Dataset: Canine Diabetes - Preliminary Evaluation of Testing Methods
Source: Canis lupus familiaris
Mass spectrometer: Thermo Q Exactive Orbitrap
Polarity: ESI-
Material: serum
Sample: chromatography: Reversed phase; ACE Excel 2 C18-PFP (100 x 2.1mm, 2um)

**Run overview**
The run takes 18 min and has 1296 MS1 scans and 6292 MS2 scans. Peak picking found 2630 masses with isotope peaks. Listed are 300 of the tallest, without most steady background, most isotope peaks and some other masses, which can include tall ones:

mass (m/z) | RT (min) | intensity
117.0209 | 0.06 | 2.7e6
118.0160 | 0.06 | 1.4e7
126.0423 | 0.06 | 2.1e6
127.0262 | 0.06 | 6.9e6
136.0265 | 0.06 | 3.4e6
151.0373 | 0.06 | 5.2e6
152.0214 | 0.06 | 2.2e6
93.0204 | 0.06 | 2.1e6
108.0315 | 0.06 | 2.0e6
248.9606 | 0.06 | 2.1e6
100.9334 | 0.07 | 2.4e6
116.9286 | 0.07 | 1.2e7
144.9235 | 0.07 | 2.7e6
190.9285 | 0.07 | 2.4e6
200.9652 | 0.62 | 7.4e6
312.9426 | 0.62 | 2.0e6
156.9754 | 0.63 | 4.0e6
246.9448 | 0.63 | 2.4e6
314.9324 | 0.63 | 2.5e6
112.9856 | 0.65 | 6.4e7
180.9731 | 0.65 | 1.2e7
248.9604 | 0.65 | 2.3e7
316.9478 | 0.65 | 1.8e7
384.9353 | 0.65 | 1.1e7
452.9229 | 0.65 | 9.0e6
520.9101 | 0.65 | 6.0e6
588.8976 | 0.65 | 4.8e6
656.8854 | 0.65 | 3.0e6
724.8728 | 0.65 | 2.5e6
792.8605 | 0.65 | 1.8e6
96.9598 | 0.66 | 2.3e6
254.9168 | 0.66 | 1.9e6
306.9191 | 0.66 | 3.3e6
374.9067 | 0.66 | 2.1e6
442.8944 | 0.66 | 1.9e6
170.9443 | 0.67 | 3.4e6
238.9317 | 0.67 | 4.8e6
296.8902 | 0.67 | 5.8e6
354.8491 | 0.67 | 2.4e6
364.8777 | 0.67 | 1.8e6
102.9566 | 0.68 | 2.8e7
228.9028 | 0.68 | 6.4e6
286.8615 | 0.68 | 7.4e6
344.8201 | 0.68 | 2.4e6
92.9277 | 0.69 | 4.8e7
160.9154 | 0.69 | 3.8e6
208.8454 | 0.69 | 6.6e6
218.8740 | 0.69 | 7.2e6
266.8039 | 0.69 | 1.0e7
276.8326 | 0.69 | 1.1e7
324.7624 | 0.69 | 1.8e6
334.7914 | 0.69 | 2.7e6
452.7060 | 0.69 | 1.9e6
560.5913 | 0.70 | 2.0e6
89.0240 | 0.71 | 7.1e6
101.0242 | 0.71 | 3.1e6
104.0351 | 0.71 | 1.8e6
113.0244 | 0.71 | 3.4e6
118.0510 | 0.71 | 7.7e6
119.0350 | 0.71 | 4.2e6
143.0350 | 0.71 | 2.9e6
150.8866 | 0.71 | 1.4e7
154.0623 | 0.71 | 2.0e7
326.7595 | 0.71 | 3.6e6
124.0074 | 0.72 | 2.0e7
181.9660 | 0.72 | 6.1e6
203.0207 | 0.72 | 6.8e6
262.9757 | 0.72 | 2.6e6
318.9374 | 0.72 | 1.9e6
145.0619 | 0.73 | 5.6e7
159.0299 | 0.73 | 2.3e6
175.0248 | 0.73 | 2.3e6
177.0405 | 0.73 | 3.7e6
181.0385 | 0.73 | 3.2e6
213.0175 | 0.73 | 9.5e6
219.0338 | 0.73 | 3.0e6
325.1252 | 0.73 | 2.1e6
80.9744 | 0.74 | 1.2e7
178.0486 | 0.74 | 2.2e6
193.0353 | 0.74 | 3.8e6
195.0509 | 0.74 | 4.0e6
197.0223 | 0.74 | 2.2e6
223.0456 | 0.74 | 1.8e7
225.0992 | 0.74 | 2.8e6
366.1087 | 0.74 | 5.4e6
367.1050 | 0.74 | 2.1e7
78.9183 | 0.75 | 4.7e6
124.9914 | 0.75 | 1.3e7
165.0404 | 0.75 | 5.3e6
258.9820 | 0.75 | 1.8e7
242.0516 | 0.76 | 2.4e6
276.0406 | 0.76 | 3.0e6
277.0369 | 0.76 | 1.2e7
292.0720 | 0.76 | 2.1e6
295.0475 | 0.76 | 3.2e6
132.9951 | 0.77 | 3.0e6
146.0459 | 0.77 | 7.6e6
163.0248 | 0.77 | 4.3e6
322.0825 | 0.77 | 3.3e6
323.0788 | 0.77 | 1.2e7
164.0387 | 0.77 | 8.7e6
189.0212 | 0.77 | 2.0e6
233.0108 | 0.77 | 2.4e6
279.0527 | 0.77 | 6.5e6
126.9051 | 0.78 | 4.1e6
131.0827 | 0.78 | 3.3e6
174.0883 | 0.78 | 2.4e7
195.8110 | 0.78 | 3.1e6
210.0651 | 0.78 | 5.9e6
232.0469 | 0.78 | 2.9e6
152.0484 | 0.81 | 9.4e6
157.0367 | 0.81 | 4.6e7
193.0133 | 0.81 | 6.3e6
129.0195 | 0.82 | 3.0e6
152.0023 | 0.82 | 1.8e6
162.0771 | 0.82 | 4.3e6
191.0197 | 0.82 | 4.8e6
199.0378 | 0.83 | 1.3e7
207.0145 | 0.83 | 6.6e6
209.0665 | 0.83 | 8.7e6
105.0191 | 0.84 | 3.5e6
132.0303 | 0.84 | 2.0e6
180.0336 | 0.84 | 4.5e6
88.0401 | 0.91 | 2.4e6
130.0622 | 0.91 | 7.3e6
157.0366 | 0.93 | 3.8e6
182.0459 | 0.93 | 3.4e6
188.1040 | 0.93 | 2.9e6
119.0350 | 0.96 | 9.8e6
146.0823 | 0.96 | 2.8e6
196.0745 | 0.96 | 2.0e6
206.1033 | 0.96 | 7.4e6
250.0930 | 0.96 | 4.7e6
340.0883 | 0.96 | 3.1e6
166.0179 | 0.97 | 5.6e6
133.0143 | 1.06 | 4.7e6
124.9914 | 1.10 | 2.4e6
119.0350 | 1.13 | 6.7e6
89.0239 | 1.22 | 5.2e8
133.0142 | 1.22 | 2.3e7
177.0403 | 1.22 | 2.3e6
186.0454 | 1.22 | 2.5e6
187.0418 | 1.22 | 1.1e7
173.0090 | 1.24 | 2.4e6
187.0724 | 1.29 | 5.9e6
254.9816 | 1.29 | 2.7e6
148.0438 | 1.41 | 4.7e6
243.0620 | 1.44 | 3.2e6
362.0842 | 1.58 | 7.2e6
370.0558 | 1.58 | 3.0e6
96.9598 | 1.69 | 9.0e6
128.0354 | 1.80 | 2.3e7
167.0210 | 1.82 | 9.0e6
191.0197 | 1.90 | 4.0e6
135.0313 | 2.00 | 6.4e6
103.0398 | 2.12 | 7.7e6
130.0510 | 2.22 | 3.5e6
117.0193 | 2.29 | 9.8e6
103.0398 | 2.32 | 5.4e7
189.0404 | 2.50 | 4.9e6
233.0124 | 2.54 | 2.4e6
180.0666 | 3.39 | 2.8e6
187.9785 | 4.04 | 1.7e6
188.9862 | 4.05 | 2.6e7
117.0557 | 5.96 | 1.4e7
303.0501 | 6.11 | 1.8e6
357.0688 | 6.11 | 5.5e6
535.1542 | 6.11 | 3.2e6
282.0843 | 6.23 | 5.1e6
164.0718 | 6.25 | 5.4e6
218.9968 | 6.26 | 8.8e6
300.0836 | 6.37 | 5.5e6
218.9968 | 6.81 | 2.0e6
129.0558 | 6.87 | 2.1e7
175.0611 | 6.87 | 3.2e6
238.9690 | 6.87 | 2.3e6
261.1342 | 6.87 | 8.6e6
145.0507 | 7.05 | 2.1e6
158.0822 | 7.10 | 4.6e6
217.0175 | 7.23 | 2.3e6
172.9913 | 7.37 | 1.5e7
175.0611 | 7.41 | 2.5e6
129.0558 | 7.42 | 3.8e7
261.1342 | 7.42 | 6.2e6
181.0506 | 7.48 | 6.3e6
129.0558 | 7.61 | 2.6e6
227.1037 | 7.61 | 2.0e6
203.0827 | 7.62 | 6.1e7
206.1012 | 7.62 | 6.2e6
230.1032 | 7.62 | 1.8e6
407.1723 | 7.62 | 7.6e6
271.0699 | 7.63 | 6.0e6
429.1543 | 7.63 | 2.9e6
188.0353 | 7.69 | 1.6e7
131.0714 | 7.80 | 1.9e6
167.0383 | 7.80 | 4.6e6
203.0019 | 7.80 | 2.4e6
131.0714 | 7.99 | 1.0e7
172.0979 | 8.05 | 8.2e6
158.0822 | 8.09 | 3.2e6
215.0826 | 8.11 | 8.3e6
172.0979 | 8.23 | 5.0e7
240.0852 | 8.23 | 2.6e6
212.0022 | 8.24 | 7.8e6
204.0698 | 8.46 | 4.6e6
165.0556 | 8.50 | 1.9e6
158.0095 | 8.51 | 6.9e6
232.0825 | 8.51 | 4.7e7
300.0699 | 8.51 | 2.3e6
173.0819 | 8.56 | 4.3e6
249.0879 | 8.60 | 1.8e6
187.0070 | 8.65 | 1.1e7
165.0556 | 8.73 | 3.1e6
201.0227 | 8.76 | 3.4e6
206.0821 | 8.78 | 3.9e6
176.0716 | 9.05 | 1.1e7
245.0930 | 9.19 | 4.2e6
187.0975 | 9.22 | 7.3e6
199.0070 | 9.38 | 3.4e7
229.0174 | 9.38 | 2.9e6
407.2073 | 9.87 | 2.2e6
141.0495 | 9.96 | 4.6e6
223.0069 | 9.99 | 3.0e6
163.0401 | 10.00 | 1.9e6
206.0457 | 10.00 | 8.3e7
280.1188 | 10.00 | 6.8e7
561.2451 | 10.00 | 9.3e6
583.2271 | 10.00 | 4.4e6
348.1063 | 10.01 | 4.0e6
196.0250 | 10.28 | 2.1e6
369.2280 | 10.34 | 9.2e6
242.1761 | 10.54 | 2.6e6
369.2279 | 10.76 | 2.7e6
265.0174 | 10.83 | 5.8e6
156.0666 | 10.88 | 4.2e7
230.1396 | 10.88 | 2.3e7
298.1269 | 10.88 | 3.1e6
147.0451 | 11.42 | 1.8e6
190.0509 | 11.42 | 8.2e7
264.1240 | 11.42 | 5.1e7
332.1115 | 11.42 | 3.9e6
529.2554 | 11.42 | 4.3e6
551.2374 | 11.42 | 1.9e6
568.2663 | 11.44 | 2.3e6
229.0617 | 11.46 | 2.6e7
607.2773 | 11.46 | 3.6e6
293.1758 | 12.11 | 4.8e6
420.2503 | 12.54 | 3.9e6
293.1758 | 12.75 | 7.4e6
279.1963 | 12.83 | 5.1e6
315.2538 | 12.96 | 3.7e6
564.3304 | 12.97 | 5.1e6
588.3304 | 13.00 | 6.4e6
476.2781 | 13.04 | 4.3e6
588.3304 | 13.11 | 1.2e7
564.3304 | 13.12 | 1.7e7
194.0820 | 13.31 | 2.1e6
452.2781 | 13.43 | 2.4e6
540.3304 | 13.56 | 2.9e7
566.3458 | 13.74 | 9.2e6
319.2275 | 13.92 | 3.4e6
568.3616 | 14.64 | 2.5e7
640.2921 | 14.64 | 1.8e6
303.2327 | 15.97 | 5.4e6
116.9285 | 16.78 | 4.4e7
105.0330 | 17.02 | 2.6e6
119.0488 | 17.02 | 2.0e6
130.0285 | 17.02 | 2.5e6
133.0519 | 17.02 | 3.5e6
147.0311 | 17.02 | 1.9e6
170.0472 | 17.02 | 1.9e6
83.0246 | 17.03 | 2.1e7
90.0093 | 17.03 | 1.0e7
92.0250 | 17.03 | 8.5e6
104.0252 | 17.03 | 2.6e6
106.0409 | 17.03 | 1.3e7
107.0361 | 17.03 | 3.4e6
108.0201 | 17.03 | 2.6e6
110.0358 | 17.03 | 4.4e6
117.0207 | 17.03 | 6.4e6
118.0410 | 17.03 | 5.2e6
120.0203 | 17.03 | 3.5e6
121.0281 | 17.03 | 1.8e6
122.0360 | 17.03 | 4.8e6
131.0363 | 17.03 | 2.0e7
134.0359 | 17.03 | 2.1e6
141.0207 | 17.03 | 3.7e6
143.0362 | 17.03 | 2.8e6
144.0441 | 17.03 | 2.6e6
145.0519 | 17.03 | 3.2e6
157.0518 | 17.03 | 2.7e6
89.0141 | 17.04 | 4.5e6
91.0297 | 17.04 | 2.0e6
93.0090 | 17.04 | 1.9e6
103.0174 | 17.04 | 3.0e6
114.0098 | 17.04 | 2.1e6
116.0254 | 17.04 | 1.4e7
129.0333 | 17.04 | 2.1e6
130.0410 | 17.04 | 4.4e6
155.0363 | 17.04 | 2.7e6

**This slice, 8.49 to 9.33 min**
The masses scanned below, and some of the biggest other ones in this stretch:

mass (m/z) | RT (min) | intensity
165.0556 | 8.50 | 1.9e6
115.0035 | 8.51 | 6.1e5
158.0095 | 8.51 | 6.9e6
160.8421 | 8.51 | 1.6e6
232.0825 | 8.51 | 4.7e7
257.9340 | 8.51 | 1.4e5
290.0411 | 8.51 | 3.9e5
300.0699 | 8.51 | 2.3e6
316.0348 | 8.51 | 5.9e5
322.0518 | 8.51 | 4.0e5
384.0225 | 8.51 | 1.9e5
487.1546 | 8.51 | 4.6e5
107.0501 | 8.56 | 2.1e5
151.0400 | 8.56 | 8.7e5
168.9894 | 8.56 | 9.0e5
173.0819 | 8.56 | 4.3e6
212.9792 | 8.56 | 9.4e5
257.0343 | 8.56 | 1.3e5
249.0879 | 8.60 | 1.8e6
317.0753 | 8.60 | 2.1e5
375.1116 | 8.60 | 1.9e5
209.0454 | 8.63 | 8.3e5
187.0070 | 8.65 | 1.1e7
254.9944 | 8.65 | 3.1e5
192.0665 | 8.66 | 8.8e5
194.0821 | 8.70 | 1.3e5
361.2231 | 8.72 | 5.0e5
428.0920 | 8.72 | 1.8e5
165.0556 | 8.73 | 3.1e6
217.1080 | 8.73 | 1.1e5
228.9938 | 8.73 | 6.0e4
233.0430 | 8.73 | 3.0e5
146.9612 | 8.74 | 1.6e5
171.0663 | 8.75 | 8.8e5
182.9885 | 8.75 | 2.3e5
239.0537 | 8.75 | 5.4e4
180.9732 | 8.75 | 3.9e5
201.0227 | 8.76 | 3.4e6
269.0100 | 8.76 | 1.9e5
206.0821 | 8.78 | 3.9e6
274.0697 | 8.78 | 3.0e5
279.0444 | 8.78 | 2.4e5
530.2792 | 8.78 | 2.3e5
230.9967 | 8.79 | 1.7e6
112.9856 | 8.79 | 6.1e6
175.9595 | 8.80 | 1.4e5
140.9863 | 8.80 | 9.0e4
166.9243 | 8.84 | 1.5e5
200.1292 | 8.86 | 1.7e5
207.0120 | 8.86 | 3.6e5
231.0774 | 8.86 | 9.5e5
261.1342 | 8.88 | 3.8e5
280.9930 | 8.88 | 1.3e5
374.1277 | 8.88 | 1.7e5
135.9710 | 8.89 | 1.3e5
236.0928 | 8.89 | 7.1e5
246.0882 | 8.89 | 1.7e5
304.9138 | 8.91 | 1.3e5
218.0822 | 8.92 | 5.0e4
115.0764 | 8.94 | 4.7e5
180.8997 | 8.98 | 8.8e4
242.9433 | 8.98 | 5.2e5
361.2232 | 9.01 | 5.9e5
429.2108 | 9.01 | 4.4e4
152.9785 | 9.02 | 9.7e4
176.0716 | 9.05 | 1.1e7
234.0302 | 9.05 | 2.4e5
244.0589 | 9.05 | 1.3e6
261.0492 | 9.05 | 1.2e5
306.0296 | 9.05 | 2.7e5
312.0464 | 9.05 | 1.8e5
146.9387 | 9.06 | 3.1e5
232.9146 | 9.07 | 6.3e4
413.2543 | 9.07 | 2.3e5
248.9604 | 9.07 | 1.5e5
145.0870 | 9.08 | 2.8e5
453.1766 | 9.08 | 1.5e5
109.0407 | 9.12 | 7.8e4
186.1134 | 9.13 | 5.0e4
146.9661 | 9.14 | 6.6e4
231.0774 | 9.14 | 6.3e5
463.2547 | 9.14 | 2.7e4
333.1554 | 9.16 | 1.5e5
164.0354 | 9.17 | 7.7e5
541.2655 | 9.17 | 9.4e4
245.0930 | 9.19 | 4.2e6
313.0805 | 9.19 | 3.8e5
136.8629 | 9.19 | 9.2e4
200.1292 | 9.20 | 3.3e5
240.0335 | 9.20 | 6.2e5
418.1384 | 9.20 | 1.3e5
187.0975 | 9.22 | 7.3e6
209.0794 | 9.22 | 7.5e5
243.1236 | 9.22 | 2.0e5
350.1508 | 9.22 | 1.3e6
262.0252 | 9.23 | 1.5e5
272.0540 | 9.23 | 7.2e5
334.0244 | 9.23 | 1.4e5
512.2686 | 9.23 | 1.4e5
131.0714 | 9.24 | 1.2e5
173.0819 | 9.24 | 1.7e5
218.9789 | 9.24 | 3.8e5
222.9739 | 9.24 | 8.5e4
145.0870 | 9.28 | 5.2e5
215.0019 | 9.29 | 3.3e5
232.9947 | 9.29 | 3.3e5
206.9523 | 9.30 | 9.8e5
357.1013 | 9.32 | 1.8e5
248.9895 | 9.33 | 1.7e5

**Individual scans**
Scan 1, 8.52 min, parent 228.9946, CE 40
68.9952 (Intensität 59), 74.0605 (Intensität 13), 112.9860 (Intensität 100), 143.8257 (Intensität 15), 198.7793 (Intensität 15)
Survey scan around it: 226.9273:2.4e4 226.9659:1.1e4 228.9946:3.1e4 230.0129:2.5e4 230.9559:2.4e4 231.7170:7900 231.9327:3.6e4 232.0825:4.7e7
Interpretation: Ion formula probably C4H3F6O4-. Another ion of the same compound would help confirm this.
Annotated peaks:
68.9952 CF3-
112.9860 C2F3O2-

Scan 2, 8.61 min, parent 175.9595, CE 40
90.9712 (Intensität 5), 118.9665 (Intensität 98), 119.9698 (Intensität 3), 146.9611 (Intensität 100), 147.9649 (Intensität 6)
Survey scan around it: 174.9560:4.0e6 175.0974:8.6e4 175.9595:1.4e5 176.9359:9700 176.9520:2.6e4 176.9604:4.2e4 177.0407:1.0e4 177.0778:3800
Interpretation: Reads as inorganic or metal-containing ion.

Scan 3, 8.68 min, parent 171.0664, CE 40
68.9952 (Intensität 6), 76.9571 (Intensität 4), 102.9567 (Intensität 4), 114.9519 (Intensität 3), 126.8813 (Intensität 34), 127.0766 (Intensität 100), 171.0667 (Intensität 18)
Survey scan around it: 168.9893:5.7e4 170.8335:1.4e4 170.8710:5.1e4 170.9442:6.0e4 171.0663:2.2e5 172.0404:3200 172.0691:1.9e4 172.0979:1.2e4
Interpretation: Likely formula C8H12O4 ([M-H]-, ion C8H11O4-).
Annotated peaks:
127.0766 C7H11O2- (loss of CO2)
171.0667 precursor
Candidates for C8H12O4 [M-H]-, with the chance of each:
1,4-Cyclohexanedicarboxylic acid, O=C(O)C1CCC(C(=O)O)CC1: 0.20
cyclohexane-1,1-dicarboxylic acid, O=C(O)C1(C(=O)O)CCCCC1: 0.07
1,2-Cyclohexanedicarboxylic acid, O=C(O)C1CCCCC1C(=O)O: 0.06
1,3-Cyclohexanedicarboxylic acid, O=C(O)C1CCCC(C(=O)O)C1: 0.05
other: 0.62

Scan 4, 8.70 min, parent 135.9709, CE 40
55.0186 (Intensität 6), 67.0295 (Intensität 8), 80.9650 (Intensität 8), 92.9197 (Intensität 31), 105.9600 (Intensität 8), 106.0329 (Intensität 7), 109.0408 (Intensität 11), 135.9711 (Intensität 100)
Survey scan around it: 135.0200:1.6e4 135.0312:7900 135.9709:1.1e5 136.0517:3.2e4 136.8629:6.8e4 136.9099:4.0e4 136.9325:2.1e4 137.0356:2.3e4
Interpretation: Likely formula C2H3NO4S ([M-H]-, ion C2H2NO4S-).

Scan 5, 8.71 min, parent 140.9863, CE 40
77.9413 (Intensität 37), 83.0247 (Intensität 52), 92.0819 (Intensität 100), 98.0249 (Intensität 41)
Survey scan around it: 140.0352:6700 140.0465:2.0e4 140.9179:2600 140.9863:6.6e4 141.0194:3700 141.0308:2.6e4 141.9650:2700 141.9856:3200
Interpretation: Ion formula probably C2H5O5S-. Much of the strong signal is not assigned to this ion.

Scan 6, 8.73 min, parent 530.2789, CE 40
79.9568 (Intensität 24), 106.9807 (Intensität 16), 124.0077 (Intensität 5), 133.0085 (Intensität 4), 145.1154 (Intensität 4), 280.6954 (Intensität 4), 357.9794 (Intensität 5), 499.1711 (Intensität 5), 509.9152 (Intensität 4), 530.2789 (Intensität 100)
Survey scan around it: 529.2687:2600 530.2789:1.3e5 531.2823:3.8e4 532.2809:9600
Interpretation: Likely formula C26H45NO8S ([M-H]-, ion C26H44NO8S-). Likely class: Steroids and steroid derivatives. A better scan would help confirm this.
Annotated peaks:
106.9807 C2H3O3S-
124.0077 C2H6NO3S-
530.2789 precursor
Candidates for C26H45NO8S [M-H]-, with the chance of each:
CC(CCC(=O)NCCS(=O)(=O)O)C1CCC2(O)C3C(O)CC4CC(O)CC(O)C4(C)C3CCC12C: 0.16
CC(CCC(=O)NCCS(=O)(=O)O)C1CCC2C3C(O)CC4C(O)C(O)CCC4(C)C3CC(O)C12C: 0.12
CCC12CCC(O)CC1C(O)C(O)C1C3CCC(C(C)CCC(=O)NCCS(=O)(=O)O)C3C(O)CC12: 0.08
CC(CC(O)C(=O)NCCS(=O)(=O)O)C1CC(O)C2C3C(O)CC4CC(O)CCC4(C)C3CCC12C: 0.03
other: 0.61

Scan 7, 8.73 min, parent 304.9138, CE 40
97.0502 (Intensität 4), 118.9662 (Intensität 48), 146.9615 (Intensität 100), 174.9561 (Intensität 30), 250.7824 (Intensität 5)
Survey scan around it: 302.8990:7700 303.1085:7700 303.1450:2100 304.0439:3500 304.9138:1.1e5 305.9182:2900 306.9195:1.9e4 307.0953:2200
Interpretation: Reads as inorganic or metal-containing ion. A better scan would help confirm this.

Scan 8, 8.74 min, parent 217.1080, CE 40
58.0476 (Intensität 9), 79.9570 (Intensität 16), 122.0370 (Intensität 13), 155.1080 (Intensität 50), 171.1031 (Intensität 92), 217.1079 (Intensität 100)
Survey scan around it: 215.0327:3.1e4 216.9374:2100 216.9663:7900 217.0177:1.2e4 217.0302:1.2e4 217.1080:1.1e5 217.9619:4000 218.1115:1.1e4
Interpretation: The ion is C10H17O5-.
Annotated peaks:
122.0370 C7H6O2-•
155.1080 C9H15O2- (loss of CH2O3)
171.1031 C9H15O3- (loss of CH2O2)
217.1079 precursor

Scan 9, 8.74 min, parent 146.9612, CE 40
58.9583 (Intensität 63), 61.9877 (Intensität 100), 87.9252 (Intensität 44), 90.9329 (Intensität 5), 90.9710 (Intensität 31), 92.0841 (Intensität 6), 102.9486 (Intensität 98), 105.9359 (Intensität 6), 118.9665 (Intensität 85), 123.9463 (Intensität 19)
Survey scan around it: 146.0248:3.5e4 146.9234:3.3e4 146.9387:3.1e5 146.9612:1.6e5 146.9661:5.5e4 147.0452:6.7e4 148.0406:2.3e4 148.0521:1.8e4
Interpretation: Reads as inorganic or metal-containing ion. The spectrum may be mixed.

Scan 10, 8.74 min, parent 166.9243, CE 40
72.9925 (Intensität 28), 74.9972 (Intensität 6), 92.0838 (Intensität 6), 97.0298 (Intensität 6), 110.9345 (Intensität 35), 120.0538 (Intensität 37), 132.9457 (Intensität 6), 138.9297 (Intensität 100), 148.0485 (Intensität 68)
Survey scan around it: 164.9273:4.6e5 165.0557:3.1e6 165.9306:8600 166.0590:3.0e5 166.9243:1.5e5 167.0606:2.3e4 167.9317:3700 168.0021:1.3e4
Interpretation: Reads as inorganic or metal-containing ion. A better scan would help confirm this.

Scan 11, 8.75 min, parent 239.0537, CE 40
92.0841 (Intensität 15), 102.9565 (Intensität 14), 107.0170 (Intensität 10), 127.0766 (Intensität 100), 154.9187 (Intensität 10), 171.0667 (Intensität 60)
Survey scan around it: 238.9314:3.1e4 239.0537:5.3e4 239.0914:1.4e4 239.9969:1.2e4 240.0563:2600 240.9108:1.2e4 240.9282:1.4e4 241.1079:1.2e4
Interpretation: Comes out with scan 3, and together they fit one molecule, C8H12O4, as [M-H]- there and [M-H+HCOONa]- here. So this ion is probably C9H12NaO6-.
Annotated peaks:
127.0766 C7H11O2-
171.0667 C8H11O4- (loss of CHNaO2)

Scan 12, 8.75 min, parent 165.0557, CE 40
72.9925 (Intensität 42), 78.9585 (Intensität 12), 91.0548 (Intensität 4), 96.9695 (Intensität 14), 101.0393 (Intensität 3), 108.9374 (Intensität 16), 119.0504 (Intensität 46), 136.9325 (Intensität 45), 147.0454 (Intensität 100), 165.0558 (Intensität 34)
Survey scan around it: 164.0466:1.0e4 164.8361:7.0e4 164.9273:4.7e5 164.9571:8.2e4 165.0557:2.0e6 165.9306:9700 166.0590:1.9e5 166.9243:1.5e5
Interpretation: C9H10O3, seen as [M-H]-. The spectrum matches 3-phenyllactic acid, O=C(O)C(O)Cc1ccccc1 (MSI level 2).
Annotated peaks:
72.9925 C2HO3- (loss of C7H8)
91.0548 C7H7- (loss of C2H2O3)
101.0393 C8H5- (loss of CH2O2 + H2O)
119.0504 C8H7O- (loss of CH2O2)
147.0454 C9H7O2- (loss of H2O)
165.0558 precursor

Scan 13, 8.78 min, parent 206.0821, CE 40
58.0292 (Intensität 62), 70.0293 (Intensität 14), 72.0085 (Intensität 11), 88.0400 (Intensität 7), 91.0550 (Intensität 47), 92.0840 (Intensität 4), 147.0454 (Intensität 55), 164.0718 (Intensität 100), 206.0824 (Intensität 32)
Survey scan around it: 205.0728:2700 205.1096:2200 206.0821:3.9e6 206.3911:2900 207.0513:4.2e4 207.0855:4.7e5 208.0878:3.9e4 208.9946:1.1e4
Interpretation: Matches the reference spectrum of N-acetylphenylalanine. Formula C11H13NO3, ion [M-H]-, structure CC(=O)NC(Cc1ccccc1)C(=O)O.
Annotated peaks:
58.0292 C2H4NO-
70.0293 C3H4NO-
72.0085 C2H2NO2-
91.0550 C7H7-
147.0454 C9H7O2- (loss of C2H5NO)
164.0718 C9H10NO2- (loss of C2H2O)
206.0824 precursor

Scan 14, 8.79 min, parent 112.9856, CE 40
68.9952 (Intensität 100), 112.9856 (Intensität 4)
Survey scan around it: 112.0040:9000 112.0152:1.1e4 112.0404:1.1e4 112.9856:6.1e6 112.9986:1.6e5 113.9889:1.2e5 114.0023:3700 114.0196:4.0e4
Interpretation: The ion is C2F3O2-. Likely class: Carboxylic acids and derivatives. May be an in-source fragment.
Annotated peaks:
68.9952 CF3- (loss of CO2)
112.9856 precursor

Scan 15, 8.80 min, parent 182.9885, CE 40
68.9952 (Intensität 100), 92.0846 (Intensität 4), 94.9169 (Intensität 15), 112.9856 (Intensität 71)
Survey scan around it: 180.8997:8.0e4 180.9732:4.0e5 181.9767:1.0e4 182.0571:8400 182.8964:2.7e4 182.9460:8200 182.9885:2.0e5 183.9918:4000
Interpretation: The ion is C3HF6O2-.
Annotated peaks:
68.9952 CF3-
112.9856 C2F3O2- (loss of CHF3)

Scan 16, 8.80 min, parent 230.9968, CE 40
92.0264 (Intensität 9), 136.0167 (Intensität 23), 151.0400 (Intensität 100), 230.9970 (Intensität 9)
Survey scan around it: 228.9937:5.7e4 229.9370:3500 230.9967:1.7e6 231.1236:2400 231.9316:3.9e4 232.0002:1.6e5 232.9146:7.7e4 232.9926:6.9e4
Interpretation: Likely formula C8H8O6S ([M-H]-, ion C8H7O6S-).
Annotated peaks:
136.0167 C7H4O3-•
151.0400 C8H7O3- (loss of SO3)
230.9970 precursor
Candidates for C8H8O6S [M-H]-, with the chance of each:
methyl-4-hydroxybenzoate O-sulfate, COC(=O)c1ccc(OS(=O)(=O)O)cc1: 0.49
Vanillin-4-sulfate, COc1cc(C=O)ccc1OS(=O)(=O)O: 0.04
COC(=O)c1cccc(OS(=O)(=O)O)c1 (in silico): 0.03
other: 0.44

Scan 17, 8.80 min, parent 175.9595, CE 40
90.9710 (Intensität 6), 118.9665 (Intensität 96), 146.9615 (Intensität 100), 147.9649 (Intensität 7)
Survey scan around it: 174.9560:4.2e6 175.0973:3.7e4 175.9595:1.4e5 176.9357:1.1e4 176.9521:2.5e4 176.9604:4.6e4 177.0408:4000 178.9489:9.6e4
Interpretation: Reads as inorganic or metal-containing ion.

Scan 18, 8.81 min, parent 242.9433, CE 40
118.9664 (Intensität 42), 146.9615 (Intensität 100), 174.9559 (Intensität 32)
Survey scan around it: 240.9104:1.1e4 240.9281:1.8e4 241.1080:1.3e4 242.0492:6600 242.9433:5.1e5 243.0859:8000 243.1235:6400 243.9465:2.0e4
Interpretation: Reads as inorganic or metal-containing ion. A better scan would help confirm this.

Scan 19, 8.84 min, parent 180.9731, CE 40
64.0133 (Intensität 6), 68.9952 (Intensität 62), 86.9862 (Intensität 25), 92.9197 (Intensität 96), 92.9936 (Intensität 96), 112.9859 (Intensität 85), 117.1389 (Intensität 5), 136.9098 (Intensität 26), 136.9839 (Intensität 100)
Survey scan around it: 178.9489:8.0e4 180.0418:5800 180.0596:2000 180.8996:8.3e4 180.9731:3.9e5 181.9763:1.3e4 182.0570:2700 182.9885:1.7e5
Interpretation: [M-H+HCOONa]- of C2HF3O2, probably Trifluoroacetic acid, O=C(O)C(F)(F)F. Another ion of the same compound would help confirm this.
Annotated peaks:
68.9952 CF3-
86.9862 CHFNaO2- (loss of C2F2O2)
112.9859 C2F3O2- (loss of CHNaO2)
136.9839 C2HF3NaO2- (loss of CO2)

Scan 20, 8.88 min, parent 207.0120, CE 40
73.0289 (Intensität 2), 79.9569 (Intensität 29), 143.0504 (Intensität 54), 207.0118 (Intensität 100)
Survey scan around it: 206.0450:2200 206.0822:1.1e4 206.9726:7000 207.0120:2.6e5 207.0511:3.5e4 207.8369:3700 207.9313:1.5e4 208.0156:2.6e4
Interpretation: Likely formula C10H8O3S ([M-H]-, ion C10H7O3S-).
Annotated peaks:
143.0504 C10H7O- (loss of O2S)
207.0118 precursor

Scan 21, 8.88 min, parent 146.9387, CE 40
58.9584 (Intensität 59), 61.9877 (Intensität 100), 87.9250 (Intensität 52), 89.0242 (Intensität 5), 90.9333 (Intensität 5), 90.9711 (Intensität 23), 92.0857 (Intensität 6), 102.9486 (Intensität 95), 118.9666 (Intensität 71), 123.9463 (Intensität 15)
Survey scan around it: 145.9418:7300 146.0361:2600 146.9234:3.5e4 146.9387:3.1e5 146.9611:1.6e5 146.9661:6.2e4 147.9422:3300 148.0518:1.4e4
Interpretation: Reads as inorganic or metal-containing ion.

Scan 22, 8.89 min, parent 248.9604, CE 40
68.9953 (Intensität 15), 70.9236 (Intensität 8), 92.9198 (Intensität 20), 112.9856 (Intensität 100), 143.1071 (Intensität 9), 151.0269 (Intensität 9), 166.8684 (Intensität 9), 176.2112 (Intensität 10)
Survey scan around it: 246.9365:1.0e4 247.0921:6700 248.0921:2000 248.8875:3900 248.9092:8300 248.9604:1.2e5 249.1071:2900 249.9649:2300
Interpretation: Reads as inorganic or metal-containing ion.

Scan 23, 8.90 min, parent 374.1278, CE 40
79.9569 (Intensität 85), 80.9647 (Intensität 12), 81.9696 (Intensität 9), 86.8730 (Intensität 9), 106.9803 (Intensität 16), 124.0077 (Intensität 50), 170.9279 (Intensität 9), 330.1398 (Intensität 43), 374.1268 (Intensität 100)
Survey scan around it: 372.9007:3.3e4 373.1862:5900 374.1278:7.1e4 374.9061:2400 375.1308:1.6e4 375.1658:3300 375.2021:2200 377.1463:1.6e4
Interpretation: Likely formula C16H25NO7S ([M-H]-, ion C16H24NO7S-).
Annotated peaks:
80.9647 HO3S-
106.9803 C2H3O3S-
124.0077 C2H6NO3S-
374.1268 precursor

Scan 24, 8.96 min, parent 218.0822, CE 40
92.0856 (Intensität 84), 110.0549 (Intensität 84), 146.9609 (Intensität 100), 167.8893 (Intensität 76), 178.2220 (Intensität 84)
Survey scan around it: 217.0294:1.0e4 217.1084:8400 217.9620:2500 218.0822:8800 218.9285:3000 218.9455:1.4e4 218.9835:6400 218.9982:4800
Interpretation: Ion formula probably C12H12NO3-. Much of the strong signal is not assigned to this ion.

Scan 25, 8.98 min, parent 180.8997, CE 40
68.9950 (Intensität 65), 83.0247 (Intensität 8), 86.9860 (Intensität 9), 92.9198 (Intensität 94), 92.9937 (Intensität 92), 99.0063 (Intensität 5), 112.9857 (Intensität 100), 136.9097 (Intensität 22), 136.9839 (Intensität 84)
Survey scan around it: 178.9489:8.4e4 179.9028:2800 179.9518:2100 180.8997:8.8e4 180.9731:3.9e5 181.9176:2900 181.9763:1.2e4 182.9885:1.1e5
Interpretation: Reads as inorganic or metal-containing ion. The spectrum may be mixed.

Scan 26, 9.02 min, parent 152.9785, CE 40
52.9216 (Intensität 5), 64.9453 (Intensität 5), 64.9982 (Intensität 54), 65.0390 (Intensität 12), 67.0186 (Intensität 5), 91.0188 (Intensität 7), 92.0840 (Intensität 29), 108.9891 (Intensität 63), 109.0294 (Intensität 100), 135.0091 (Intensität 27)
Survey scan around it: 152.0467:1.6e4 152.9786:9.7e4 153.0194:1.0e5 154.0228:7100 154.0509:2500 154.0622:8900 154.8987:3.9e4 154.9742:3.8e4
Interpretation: Losses from the precursor: CO2 to 108.9891. The spectrum may be mixed.

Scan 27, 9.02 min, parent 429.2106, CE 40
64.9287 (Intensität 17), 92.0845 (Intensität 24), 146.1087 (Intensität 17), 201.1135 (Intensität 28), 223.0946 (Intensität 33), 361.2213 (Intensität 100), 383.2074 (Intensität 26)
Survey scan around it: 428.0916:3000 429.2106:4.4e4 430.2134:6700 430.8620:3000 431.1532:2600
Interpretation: Ion formula probably C19H34NaO9-. Another ion of the same compound would help confirm this.
Annotated peaks:
201.1135 C10H17O4-
223.0946 C10H16NaO4-

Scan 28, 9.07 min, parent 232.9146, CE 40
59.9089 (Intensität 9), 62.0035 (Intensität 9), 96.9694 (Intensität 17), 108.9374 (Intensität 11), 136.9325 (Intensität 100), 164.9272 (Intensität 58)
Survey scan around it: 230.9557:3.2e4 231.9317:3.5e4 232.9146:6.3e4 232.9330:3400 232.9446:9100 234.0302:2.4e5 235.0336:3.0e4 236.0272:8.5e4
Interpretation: Reads as inorganic or metal-containing ion.

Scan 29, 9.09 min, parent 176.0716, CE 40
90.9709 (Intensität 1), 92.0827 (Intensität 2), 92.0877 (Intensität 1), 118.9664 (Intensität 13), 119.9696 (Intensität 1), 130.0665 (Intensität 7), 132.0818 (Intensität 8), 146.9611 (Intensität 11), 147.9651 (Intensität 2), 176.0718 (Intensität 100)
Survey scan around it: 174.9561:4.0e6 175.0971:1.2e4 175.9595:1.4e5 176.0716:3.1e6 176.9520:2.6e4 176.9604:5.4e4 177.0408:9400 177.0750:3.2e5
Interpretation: The ion is C10H10NO2-.

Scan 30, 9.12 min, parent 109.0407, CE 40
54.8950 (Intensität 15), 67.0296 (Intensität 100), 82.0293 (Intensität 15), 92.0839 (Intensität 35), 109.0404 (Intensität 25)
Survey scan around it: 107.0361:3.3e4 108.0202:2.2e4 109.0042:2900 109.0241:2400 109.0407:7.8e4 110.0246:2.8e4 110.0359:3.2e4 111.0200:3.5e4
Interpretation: Likely formula C5H6N2O ([M-H]-, ion C5H5N2O-).
Annotated peaks:
67.0296 C3H3N2- (loss of C2H2O)
82.0293 C4H4NO- (loss of HCN)
109.0404 precursor
Candidates for C5H6N2O [M-H]-, with the chance of each:
N-[(Z)-2-cyanoethenyl]acetamide, CC(=O)NC=CC#N: 0.43
N-(1-cyanoethenyl)acetamide, C=C(C#N)NC(C)=O: 0.08
other: 0.49

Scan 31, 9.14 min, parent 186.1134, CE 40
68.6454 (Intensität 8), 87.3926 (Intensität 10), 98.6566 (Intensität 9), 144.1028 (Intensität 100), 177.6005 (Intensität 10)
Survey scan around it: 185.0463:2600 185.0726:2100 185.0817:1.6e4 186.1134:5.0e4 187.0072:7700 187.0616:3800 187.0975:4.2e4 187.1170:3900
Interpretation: Likely formula C9H17NO3 ([M-H]-, ion C9H16NO3-). A better scan would help confirm this.
Annotated peaks:
144.1028 C7H14NO2- (loss of C2H2O)
Candidates for C9H17NO3 [M-H]-, with the chance of each:
2-acetamidoheptanoic acid, CCCCCC(NC(C)=O)C(=O)O: 0.21
2-acetamido-5-methylhexanoic acid, CC(=O)NC(CCC(C)C)C(=O)O: 0.03
other: 0.76

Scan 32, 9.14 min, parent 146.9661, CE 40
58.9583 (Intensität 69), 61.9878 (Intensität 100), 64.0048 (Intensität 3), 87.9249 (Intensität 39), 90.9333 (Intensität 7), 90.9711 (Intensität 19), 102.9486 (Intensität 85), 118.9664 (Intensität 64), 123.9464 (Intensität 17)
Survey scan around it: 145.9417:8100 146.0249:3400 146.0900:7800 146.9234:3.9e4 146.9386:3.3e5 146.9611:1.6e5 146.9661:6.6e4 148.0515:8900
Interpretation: Reads as inorganic or metal-containing ion. The spectrum may be mixed.

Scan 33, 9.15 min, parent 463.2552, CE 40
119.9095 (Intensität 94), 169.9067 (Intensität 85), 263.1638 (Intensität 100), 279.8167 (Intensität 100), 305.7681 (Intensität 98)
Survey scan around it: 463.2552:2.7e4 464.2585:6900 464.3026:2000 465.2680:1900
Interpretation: Ion formula probably C22H39O10-. Another ion of the same compound would help confirm this. Much of the strong signal is not assigned to this ion.

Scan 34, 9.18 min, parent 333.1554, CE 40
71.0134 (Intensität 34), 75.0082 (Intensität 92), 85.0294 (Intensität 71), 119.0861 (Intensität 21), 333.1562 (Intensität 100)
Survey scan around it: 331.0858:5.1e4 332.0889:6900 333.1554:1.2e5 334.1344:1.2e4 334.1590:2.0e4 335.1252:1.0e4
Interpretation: Likely formula C15H26O8 ([M-H]-, ion C15H25O8-).
Annotated peaks:
71.0134 C3H3O2-
75.0082 C2H3O3-
85.0294 C4H5O2-
119.0861 C9H11-
333.1562 precursor

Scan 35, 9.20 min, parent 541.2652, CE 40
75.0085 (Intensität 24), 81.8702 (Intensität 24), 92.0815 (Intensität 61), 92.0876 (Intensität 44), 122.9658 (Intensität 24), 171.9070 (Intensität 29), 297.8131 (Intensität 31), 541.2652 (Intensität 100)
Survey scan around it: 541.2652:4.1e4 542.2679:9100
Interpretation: The ion is C27H41O11-. A better scan would help confirm this. Much of the strong signal is not assigned to this ion.

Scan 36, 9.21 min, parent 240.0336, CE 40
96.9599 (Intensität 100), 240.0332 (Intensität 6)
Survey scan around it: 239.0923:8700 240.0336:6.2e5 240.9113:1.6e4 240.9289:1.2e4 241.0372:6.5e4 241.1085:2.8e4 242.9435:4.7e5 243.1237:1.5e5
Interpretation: Likely formula C10H11NO4S ([M-H]-, ion C10H10NO4S-).
Annotated peaks:
96.9599 HO4S-
240.0332 precursor
Candidates for C10H11NO4S [M-H]-, with the chance of each:
O=S(=O)(O)OCCc1c[nH]c2ccccc12 (in silico): 0.11
O=S(=O)(O)OCCc1cc2ccccc2[nH]1 (in silico): 0.05
other: 0.84

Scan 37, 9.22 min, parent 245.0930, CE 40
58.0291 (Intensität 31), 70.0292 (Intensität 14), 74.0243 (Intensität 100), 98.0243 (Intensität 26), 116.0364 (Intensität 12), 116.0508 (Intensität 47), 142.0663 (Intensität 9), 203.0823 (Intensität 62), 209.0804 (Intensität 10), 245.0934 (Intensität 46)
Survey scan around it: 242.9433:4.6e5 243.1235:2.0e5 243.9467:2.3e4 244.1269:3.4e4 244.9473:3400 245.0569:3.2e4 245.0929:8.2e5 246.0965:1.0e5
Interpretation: N-Acetyltryptophan, C13H14N2O3, [M-H]-, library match (level 2). SMILES N(C(C)=O)C(Cc1c[nH]c2ccccc12)C(=O)O. Compound class: Carboxylic acids and derivatives.
Annotated peaks:
58.0291 C2H4NO-
70.0292 C3H4NO-
74.0243 C2H4NO2- glycinate
98.0243 C4H4NO2-
116.0508 C8H6N-
142.0663 C10H8N-
203.0823 C11H11N2O2- (loss of C2H2O)
245.0934 precursor

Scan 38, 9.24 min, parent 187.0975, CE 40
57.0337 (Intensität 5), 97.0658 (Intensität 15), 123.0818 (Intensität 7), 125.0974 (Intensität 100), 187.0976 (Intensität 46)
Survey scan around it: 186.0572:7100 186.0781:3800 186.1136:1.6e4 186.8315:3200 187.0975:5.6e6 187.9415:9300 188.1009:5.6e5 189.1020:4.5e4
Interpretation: Level 2: Azelaic acid | C9H16O4 | [M-H]- | O=C(O)CCCCCCCC(=O)O.
Annotated peaks:
57.0337 C3H5O-
97.0658 C6H9O- (loss of C3H6O3)
123.0818 C8H11O- (loss of CH2O2 + H2O)
125.0974 C8H13O- (loss of CH2O3)
187.0976 precursor

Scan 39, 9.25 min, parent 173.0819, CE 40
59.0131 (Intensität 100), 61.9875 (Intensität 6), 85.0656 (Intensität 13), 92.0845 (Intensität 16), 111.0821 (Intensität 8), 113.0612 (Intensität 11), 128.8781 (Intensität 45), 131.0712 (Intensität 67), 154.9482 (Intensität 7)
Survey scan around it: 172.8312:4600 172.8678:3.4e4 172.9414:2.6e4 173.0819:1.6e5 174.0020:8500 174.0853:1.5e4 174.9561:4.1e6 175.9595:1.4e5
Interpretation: The ion is C8H13O4-.
Annotated peaks:
59.0131 C2H3O2-
85.0656 C5H9O- (loss of C3H4O3)
111.0821 C7H11O- (loss of CH2O3)
113.0612 C6H9O2- (loss of C2H4O2)
131.0712 C6H11O3- (loss of C2H2O)

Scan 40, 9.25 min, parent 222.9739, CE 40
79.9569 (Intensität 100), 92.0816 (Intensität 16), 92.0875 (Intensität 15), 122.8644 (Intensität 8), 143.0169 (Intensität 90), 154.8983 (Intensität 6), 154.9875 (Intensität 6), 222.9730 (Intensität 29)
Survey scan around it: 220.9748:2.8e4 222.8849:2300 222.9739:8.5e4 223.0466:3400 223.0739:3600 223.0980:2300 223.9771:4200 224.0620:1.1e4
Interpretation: Losses from the precursor: SO3 to 143.0169. Candidate ion formulas, none certain: C6H7O5S2- 0.56. If right, neutral C6H8O5S2, [M-H]-.

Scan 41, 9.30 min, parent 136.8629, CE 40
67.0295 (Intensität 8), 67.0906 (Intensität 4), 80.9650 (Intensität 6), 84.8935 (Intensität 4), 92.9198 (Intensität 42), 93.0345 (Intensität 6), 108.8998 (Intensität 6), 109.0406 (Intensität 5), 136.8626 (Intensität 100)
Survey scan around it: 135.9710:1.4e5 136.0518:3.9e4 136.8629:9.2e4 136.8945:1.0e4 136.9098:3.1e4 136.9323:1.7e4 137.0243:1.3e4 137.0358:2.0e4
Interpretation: Reads as inorganic or metal-containing ion. The spectrum may be mixed.

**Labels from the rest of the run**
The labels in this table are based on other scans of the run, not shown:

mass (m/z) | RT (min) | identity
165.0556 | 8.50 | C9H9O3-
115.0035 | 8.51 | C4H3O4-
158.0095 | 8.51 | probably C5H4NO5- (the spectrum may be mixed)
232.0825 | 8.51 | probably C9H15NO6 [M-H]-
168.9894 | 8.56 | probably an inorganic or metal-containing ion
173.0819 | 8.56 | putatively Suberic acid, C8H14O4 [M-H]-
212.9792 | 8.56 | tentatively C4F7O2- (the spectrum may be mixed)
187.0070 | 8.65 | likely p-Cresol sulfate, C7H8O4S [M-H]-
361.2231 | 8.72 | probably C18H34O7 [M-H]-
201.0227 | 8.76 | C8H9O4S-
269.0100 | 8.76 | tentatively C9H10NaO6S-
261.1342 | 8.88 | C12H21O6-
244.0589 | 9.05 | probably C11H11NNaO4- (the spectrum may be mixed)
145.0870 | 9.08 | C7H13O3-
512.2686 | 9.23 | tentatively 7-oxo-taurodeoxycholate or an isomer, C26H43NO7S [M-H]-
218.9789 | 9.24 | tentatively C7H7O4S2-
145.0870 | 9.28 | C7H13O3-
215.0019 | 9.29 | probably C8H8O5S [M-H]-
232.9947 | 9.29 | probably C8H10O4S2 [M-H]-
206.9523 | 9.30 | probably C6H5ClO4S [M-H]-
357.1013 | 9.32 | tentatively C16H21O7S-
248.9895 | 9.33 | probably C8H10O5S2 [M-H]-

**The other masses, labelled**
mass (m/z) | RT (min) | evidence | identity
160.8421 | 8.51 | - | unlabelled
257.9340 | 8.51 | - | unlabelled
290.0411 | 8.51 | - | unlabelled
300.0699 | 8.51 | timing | probably [M-H+HCOONa]- of the molecule that gives 232.0825 (C9H15NO6)
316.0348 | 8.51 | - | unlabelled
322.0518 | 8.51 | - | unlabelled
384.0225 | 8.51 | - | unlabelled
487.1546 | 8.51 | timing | probably [2M+Na-2H]- of the molecule that gives 232.0825 (C9H15NO6)
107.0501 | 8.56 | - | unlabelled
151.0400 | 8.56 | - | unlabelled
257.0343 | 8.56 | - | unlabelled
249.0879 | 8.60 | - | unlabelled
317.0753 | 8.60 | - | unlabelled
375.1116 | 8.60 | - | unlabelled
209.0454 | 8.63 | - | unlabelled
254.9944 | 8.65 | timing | probably [M-H+HCOONa]- of the molecule that gives 187.0070 (likely p-Cresol sulfate)
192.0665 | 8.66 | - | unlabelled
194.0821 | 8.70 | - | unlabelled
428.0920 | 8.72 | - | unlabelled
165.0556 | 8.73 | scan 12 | putatively 3-phenyllactic acid, C9H10O3 [M-H]-
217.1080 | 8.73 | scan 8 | C10H17O5-
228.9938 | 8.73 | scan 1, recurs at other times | tentatively C4H3F6O4- (perhaps background, or a peak's tail)
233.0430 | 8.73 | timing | probably [M-H+HCOONa]- of the molecule that gives 165.0556 (putatively 3-phenyllactic acid)
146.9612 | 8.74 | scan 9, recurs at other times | probably an inorganic or metal-containing ion (perhaps background, or a peak's tail)
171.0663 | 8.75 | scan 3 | probably C8H12O4 [M-H]-
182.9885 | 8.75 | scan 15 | C3HF6O2-
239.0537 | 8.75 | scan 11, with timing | probably [M-H+HCOONa]- of the molecule that gives 171.0663 (C8H12O4)
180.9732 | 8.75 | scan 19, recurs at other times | likely Trifluoroacetic acid, C2HF3O2 [M-H+HCOONa]-, usually a lab contaminant (perhaps background, or a peak's tail)
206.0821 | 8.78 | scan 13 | putatively N-acetylphenylalanine, C11H13NO3 [M-H]-
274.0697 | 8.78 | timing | probably [M-H+HCOONa]- of the molecule that gives 206.0821 (putatively N-acetylphenylalanine)
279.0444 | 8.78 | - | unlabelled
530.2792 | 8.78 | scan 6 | probably C26H45NO8S [M-H]-
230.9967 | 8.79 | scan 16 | probably C8H8O6S [M-H]-
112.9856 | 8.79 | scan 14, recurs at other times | C2F3O2- (perhaps background, or a peak's tail)
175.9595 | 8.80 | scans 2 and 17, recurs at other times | probably an inorganic or metal-containing ion (perhaps background, or a peak's tail)
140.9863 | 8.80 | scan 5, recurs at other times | tentatively C2H5O5S- (the spectrum may be mixed) (perhaps background, or a peak's tail)
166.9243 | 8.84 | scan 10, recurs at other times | probably an inorganic or metal-containing ion (perhaps background, or a peak's tail)
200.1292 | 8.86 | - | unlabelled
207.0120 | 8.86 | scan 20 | probably C10H8O3S [M-H]-
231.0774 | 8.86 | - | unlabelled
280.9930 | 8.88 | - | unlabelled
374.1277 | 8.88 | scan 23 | probably C16H25NO7S [M-H]-
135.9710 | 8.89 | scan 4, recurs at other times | probably C2H3NO4S [M-H]- (perhaps background, or a peak's tail)
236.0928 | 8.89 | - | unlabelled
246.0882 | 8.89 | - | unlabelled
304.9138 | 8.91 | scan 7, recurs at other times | probably an inorganic or metal-containing ion (perhaps background, or a peak's tail)
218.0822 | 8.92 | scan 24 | tentatively C12H12NO3- (the spectrum may be mixed)
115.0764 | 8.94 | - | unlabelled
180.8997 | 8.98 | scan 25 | probably an inorganic or metal-containing ion
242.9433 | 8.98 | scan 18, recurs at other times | probably an inorganic or metal-containing ion (perhaps background, or a peak's tail)
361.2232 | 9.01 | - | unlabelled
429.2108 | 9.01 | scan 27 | tentatively C19H34NaO9-
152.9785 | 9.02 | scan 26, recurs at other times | unlabelled (perhaps background, or a peak's tail)
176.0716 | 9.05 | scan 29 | probably C10H10NO2-
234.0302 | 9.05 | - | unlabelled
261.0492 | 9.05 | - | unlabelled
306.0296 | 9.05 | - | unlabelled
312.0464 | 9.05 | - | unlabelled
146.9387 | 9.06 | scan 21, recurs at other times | probably an inorganic or metal-containing ion (perhaps background, or a peak's tail)
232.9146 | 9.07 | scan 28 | probably an inorganic or metal-containing ion
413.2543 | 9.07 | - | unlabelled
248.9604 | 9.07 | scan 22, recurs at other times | probably an inorganic or metal-containing ion (perhaps background, or a peak's tail)
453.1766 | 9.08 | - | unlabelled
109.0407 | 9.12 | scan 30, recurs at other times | probably C5H6N2O [M-H]- (perhaps background, or a peak's tail)
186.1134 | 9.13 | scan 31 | probably C9H17NO3 [M-H]-
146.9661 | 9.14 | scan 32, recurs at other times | probably an inorganic or metal-containing ion (perhaps background, or a peak's tail)
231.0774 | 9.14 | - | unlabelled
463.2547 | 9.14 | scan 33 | tentatively C22H39O10- (the spectrum may be mixed)
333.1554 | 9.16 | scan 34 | probably C15H26O8 [M-H]-
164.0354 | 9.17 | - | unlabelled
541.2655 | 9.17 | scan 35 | probably C27H41O11- (the spectrum may be mixed)
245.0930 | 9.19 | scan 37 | putatively N-Acetyltryptophan, C13H14N2O3 [M-H]-
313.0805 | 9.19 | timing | probably [M-H+HCOONa]- of the molecule that gives 245.0930 (putatively N-Acetyltryptophan)
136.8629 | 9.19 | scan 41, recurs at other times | probably an inorganic or metal-containing ion (perhaps background, or a peak's tail)
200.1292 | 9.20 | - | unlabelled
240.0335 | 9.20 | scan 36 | probably C10H11NO4S [M-H]-
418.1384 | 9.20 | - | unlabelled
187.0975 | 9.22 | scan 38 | putatively Azelaic acid, C9H16O4 [M-H]-
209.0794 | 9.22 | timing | probably [M+Na-2H]- of the molecule that gives 187.0975 (putatively Azelaic acid)
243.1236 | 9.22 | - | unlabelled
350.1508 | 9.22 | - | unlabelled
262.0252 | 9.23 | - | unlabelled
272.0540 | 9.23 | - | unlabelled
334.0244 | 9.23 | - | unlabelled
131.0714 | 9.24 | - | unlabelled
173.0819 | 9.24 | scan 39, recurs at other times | C8H13O4- (perhaps background, or a peak's tail)
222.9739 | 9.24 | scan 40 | unlabelled

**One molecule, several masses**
- At 8.51 min, 3 masses probably come from one molecule, C9H15NO6: 232.0825 [M-H]-, 300.0699 [M-H+HCOONa]- and 487.1546 [2M+Na-2H]-.
- At 8.65 min, 2 masses probably come from one molecule, likely p-Cresol sulfate (C7H8O4S): 187.0070 [M-H]- and 254.9944 [M-H+HCOONa]-.
- At 8.73 min, 2 masses probably come from one molecule, putatively 3-phenyllactic acid (C9H10O3): 165.0556 [M-H]- and 233.0430 [M-H+HCOONa]-.
- At 8.75 min, 2 masses probably come from one molecule, C8H12O4: 171.0663 [M-H]- and 239.0537 [M-H+HCOONa]-.
- At 8.78 min, 2 masses probably come from one molecule, putatively N-acetylphenylalanine (C11H13NO3): 206.0821 [M-H]- and 274.0697 [M-H+HCOONa]-.
- At 9.19 min, 2 masses probably come from one molecule, putatively N-Acetyltryptophan (C13H14N2O3): 245.0930 [M-H]- and 313.0805 [M-H+HCOONa]-.
- At 9.22 min, 2 masses probably come from one molecule, putatively Azelaic acid (C9H16O4): 187.0975 [M-H]- and 209.0794 [M+Na-2H]-.